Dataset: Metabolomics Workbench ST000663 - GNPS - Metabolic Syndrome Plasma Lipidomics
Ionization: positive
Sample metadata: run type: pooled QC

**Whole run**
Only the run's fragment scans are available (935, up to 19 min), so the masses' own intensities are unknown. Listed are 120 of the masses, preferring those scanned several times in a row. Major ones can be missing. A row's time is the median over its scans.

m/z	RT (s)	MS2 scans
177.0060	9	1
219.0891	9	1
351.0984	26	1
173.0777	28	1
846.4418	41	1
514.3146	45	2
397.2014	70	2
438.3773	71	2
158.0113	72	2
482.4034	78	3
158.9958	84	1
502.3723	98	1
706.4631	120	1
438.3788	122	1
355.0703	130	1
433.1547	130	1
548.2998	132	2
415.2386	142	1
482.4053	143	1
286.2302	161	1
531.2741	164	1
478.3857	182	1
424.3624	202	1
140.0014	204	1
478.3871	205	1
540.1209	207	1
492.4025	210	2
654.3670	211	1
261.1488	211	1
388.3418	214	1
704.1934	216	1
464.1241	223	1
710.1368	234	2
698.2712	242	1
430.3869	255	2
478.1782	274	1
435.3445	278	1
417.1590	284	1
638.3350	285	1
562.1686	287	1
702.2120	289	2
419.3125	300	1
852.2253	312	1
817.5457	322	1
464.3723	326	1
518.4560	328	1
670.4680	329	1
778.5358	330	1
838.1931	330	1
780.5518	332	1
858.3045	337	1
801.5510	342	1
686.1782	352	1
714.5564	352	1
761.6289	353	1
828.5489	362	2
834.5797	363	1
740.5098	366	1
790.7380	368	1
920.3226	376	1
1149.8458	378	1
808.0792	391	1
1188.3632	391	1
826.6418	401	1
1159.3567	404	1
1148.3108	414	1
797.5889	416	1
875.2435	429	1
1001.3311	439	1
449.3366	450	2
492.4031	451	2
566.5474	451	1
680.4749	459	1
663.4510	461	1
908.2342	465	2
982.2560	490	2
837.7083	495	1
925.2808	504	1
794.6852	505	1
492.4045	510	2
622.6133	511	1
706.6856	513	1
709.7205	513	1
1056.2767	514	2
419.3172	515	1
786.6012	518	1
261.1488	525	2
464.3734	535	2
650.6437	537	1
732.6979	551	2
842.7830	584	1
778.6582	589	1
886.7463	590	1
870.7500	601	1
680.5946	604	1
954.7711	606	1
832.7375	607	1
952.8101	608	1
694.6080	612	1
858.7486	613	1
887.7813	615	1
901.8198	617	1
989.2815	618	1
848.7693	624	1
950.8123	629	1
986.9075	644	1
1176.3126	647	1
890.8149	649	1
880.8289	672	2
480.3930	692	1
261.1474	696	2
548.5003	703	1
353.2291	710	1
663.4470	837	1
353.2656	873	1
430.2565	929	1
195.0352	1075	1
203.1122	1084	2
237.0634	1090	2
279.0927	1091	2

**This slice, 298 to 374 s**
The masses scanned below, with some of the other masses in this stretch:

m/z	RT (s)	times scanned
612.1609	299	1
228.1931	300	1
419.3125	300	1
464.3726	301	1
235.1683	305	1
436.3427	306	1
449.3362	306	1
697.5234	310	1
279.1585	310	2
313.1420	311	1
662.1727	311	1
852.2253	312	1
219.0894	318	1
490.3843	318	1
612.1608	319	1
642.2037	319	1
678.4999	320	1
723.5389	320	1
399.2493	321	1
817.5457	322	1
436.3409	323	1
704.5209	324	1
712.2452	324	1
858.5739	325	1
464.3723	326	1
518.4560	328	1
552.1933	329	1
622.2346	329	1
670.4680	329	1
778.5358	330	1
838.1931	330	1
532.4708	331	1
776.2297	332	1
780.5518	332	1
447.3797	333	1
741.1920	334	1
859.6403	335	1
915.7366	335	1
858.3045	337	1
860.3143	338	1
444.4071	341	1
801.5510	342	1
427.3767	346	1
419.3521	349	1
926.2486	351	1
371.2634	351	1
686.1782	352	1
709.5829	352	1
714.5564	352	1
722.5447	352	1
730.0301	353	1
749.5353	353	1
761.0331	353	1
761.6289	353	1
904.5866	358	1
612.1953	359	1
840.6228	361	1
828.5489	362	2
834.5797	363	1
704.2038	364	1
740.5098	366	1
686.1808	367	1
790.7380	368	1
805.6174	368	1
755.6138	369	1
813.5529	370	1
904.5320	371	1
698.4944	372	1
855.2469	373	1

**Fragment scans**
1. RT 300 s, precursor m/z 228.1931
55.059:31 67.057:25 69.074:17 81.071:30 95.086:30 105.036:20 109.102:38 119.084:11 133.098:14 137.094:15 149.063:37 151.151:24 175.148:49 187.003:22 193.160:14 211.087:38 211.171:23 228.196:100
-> No confident match or formula.

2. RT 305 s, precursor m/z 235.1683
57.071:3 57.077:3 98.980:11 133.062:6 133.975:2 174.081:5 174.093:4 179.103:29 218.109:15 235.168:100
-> Best ion formula, uncertain: C15H23O2+. The call may need more than this one scan.

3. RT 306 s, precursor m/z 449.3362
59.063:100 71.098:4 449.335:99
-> Best ion formula, uncertain: C26H45N2O4+. This ion alone may not settle the call.

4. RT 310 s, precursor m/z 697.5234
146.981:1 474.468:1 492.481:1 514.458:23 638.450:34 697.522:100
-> Lipid SM 32:1;O2 (C37H75N2O6P, [M+Na]+); chains and positions are not fixed.
Peaks: 638.450 C34H66NNaO6P+ | 697.522 precursor

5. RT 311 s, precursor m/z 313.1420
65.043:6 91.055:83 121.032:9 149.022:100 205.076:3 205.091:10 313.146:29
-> Benzyl butyl phthalate, CCCCOC(=O)c1ccccc1C(=O)OCc1ccccc1 or a close isomer (C19H20O4, [M+H]+).
Structure candidates for C19H20O4 [M+H]+, most likely first: Benzyl butyl phthalate, CCCCOC(=O)c1ccccc1C(=O)OCc1ccccc1 42% | none of these 58%
Peaks: 91.055 C7H7+ | 149.022 C8H5O3+ | 313.146 precursor

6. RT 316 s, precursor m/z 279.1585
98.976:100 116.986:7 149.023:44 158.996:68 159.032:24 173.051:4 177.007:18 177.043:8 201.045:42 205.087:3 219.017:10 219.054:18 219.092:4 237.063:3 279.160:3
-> Reads as calcium adduct ion (CaC10H27N2O4+).

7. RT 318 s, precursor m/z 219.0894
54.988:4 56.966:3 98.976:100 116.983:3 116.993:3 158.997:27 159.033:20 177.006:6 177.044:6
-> Likely metal adduct ion.

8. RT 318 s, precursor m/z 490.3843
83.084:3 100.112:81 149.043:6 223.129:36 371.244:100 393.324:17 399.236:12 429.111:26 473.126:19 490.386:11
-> Best ion formula, uncertain: C30H52NO4+. A better scan would help confirm this.

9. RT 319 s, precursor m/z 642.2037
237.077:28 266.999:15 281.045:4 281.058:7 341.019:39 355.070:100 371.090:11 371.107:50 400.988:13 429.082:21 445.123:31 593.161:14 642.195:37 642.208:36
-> Likely siloxane background ion. A better scan would help confirm this.

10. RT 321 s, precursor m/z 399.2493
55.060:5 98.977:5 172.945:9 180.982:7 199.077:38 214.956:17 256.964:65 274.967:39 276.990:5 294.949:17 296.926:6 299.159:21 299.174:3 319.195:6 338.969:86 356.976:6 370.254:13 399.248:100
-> Best ion formula, uncertain: C18H40O7P+. Some main peaks are unassigned, so the spectrum may be mixed.

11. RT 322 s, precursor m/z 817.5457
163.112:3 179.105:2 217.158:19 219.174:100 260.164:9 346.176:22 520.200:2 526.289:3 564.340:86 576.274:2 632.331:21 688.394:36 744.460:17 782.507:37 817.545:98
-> C48H73N4O7+; most likely C48H69N3O7 as [M+NH4]+. No structure assigned. Likely class: Benzene and substituted derivatives.
Structure candidates for C48H69N3O7 [M+NH4]+, most likely first: CC(C)(C)c1cc(Cn2c(=O)n(Cc3cc(C(C)(C)C)c(O)c(C(C)(C)C)c3)c(=O)n(C(O)c3cc(C(C)(C)C)c(O)c(C(C)(C)C)c3)c2=O)cc(C(C)(C)C)c1O (in silico) 12% | CC(C)(C)c1cc(Cn2c(=O)n(Cc3cc(C(C)(C)C)c(O)c(C(C)(C)C)c3)c(=O)n(Cc3cc(C(C)(C)C)c(O)c(C(C)(C)CO)c3)c2=O)cc(C(C)(C)C)c1O (in silico) 4% | none of these 84%
Peaks: 217.158 C15H21O+ | 219.174 C15H23O+ | 260.164 C16H22NO2+ | 346.176 C18H24N3O4+ | 564.340 C33H46N3O5+ | 632.331 C36H46N3O7+ | 688.394 C40H54N3O7+ | 744.460 C44H62N3O7+ | 782.507 C48H68N3O6+ | 817.545 precursor

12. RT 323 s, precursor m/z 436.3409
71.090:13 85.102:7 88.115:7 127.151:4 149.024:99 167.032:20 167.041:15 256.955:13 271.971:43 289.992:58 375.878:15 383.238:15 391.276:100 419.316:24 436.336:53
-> Mass differences fit NH3 to 419.316. Fragments with one fitting formula: 85.102 C6H13+.

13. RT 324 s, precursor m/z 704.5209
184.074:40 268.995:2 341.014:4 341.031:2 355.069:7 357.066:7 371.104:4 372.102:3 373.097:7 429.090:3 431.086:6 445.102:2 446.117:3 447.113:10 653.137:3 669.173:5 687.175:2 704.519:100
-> Level 3: PC 30:1 | C38H74NO8P | [M+H]+.
Peaks: 184.074 C5H15NO4P+ | 704.519 precursor

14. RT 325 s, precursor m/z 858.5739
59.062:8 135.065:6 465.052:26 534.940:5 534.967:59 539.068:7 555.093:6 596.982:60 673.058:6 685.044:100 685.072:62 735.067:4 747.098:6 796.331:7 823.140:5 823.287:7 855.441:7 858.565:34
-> Best ion formula, uncertain: C50H76N5O7+. This ion alone may not settle the call. Some main peaks are unassigned, so the spectrum may be mixed.

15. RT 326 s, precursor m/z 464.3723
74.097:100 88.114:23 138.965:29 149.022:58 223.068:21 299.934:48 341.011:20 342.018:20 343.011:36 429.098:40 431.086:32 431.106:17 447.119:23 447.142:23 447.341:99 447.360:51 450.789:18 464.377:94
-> Best ion formula, uncertain: C28H50NO4+.

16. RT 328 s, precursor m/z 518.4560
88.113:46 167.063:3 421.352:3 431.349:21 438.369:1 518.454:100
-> Candidate ion formulas, none certain: C33H60NO3+, score 0.71. The first would be C33H59NO3 as [M+H]+. Assuming C33H60NO3+: peaks explained: 431.349 C28H47O3+, 88.113 C5H14N+.

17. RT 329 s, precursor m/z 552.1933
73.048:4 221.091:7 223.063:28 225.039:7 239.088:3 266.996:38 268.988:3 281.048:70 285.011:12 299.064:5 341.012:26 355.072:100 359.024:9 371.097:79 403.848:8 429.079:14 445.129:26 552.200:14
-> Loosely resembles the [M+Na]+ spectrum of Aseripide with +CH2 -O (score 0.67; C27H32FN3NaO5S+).

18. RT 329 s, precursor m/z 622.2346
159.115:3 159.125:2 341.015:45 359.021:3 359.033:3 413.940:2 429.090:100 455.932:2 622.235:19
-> Likely siloxane background ion.

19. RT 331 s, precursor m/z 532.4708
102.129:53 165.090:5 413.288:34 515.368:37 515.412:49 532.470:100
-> Best ion formula, uncertain: C34H62NO3+. A better scan would help confirm this.

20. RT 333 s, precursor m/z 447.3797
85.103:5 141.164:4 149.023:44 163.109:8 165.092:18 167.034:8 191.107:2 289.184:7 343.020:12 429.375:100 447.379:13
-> Tentatively Tocopherylquinone, CC1=C(C)C(=O)C(CCC(C)(O)CCCC(C)CCCC(C)CCCC(C)C)=C(C)C1=O or a related isomer (C29H50O3, [M+H]+). Likely class: Prenol lipids.
Peaks: 165.092 C10H13O2+ | 429.375 C29H49O2+ | 447.379 precursor

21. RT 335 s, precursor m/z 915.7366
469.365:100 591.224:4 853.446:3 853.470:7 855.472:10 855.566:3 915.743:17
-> Elutes with scan 20, and together they fit one molecule, C29H50O3, as [M+H]+ there and [2M+Na]+ here. So this ion is probably C58H100NaO6+.

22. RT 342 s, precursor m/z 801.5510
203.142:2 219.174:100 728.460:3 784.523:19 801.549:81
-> [M+NH4]+ of C48H69N3O6; best candidate, uncertain: Irganox 3114, CC(C)(C)c1cc(Cn2c(=O)n(Cc3cc(C(C)(C)C)c(O)c(C(C)(C)C)c3)c(=O)n(Cc3cc(C(C)(C)C)c(O)c(C(C)(C)C)c3)c2=O)cc(C(C)(C)C)c1O. Likely class: Benzene and substituted derivatives.
Structure candidates for C48H69N3O6 [M+NH4]+, most likely first: Irganox 3114, CC(C)(C)c1cc(Cn2c(=O)n(Cc3cc(C(C)(C)C)c(O)c(C(C)(C)C)c3)c(=O)n(Cc3cc(C(C)(C)C)c(O)c(C(C)(C)C)c3)c2=O)cc(C(C)(C)C)c1O 65% | none of these 35%
Peaks: 219.174 C15H23O+ | 784.523 C48H70N3O6+ | 801.549 precursor

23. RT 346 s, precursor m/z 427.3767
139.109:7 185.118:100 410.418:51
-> Best ion formula, uncertain: C26H51O4+.
Structure candidates for C26H50O4 [M+H]+, most likely first: Dioctyl sebacate, CCCCCCCCOC(=O)CCCCCCCCC(=O)OCCCCCCCC 35% | 10-hexadecan-8-yloxy-10-oxodecanoic acid, CCCCCCCCC(CCCCCCC)OC(=O)CCCCCCCCC(=O)O 4% | bis (2ethylhexyl) sebacate, CCCCC(CC)COC(=O)CCCCCCCCC(=O)OCC(CC)CCCC 4% | none of these 57%
Peaks: 185.118 C10H17O3+

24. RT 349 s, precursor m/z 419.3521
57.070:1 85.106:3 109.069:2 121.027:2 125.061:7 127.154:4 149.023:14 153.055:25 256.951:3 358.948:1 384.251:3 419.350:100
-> Best ion formula, uncertain: C27H47O3+.

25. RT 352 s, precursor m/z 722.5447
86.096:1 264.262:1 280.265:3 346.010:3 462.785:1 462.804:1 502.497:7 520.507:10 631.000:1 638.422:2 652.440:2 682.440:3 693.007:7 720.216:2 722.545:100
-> Best ion formula, uncertain: C40H78NNaO6P+. This ion alone may not settle the call.

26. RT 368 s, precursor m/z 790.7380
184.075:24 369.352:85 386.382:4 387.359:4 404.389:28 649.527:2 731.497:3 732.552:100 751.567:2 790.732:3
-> Best ion formula, uncertain: C54H96NO2+.
Peaks: 184.075 C12H10NO+ | 369.352 C27H45+ | 404.389 C27H50NO+

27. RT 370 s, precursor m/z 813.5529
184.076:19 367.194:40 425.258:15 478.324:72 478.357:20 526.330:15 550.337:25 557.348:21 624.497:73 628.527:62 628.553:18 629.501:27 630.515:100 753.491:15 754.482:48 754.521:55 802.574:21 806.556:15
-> Mass differences fit C3H9N to 754.482.

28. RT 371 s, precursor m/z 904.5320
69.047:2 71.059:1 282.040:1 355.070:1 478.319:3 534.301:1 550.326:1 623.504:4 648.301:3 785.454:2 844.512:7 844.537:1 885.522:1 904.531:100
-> Mass differences fit C2H4O2 to 844.512. Fragments with one fitting formula: 71.059 C3H7N2+.

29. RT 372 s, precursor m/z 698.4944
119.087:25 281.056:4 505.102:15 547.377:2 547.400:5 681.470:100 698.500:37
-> Best ion formula, uncertain: C42H68NO7+.
Structure candidates for C42H64O7 [M+NH4]+, most likely first: CCCCCCCCCCCCCCCCCC(=O)OCC(O)C1OC(c2ccc(C)c(C)c2)OC2COC(c3ccc(C)c(C)c3)OC21 14% | none of these 86%
Peaks: 547.400 C33H55O6+ | 681.470 C42H65O7+ | 698.500 precursor

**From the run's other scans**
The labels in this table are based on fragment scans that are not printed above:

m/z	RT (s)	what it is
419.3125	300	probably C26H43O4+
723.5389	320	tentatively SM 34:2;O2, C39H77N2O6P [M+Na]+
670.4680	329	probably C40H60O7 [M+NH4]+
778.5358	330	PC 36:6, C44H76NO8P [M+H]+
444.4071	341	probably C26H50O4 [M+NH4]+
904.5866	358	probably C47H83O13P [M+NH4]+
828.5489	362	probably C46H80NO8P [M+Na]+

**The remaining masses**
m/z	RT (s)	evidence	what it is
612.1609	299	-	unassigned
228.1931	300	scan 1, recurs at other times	unassigned (perhaps background, or a peak's tail)
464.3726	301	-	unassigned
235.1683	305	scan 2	tentatively C15H23O2+
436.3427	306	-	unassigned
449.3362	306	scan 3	tentatively C26H45N2O4+
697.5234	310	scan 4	SM 32:1;O2, C37H75N2O6P [M+Na]+
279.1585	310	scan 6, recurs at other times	probably a calcium adduct ion (perhaps background, or a peak's tail)
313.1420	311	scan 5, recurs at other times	Benzyl butyl phthalate or an isomer, C19H20O4 [M+H]+, usually a lab contaminant (perhaps background, or a peak's tail)
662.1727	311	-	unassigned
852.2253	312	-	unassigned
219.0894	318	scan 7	probably a metal adduct ion
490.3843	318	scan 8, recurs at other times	tentatively C30H52NO4+ (perhaps background, or a peak's tail)
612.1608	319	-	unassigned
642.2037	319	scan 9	probably a siloxane background ion
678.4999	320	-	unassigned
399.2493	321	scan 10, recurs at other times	tentatively C18H40O7P+ (the spectrum may be mixed) (perhaps background, or a peak's tail)
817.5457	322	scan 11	probably C48H69N3O7 [M+NH4]+
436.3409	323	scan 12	unassigned
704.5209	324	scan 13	PC 30:1, C38H74NO8P [M+H]+
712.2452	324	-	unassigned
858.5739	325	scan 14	tentatively C50H76N5O7+ (the spectrum may be mixed)
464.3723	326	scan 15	tentatively C28H50NO4+
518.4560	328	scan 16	unassigned
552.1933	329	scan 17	unassigned
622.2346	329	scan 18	probably a siloxane background ion
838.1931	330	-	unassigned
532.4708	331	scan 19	tentatively C34H62NO3+
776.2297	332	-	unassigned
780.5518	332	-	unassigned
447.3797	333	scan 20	tentatively Tocopherylquinone or an isomer, C29H50O3 [M+H]+
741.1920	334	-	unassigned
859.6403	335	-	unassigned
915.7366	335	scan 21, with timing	probably [2M+Na]+ of the molecule that gives 447.3797 (tentatively Tocopherylquinone or an isomer)
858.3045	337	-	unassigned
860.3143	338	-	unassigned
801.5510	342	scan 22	tentatively Irganox 3114, C48H69N3O6 [M+NH4]+, usually a lab contaminant
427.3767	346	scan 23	tentatively C26H51O4+
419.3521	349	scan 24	tentatively C27H47O3+
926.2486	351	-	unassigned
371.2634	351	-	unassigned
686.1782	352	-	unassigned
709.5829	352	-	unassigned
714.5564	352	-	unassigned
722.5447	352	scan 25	tentatively C40H78NNaO6P+
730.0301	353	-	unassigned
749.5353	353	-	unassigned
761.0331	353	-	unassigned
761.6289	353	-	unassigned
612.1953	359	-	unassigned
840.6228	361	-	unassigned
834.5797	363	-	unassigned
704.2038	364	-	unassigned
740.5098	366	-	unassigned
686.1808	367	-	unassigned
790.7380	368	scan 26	tentatively C54H96NO2+
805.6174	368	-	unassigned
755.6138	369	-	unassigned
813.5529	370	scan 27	unassigned
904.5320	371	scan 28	unassigned
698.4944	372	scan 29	tentatively C42H68NO7+
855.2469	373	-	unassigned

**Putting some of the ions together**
- At 333 s, 2 masses probably come from one molecule, tentatively Tocopherylquinone or an isomer (C29H50O3): 447.3797 [M+H]+ and 915.7366 [2M+Na]+.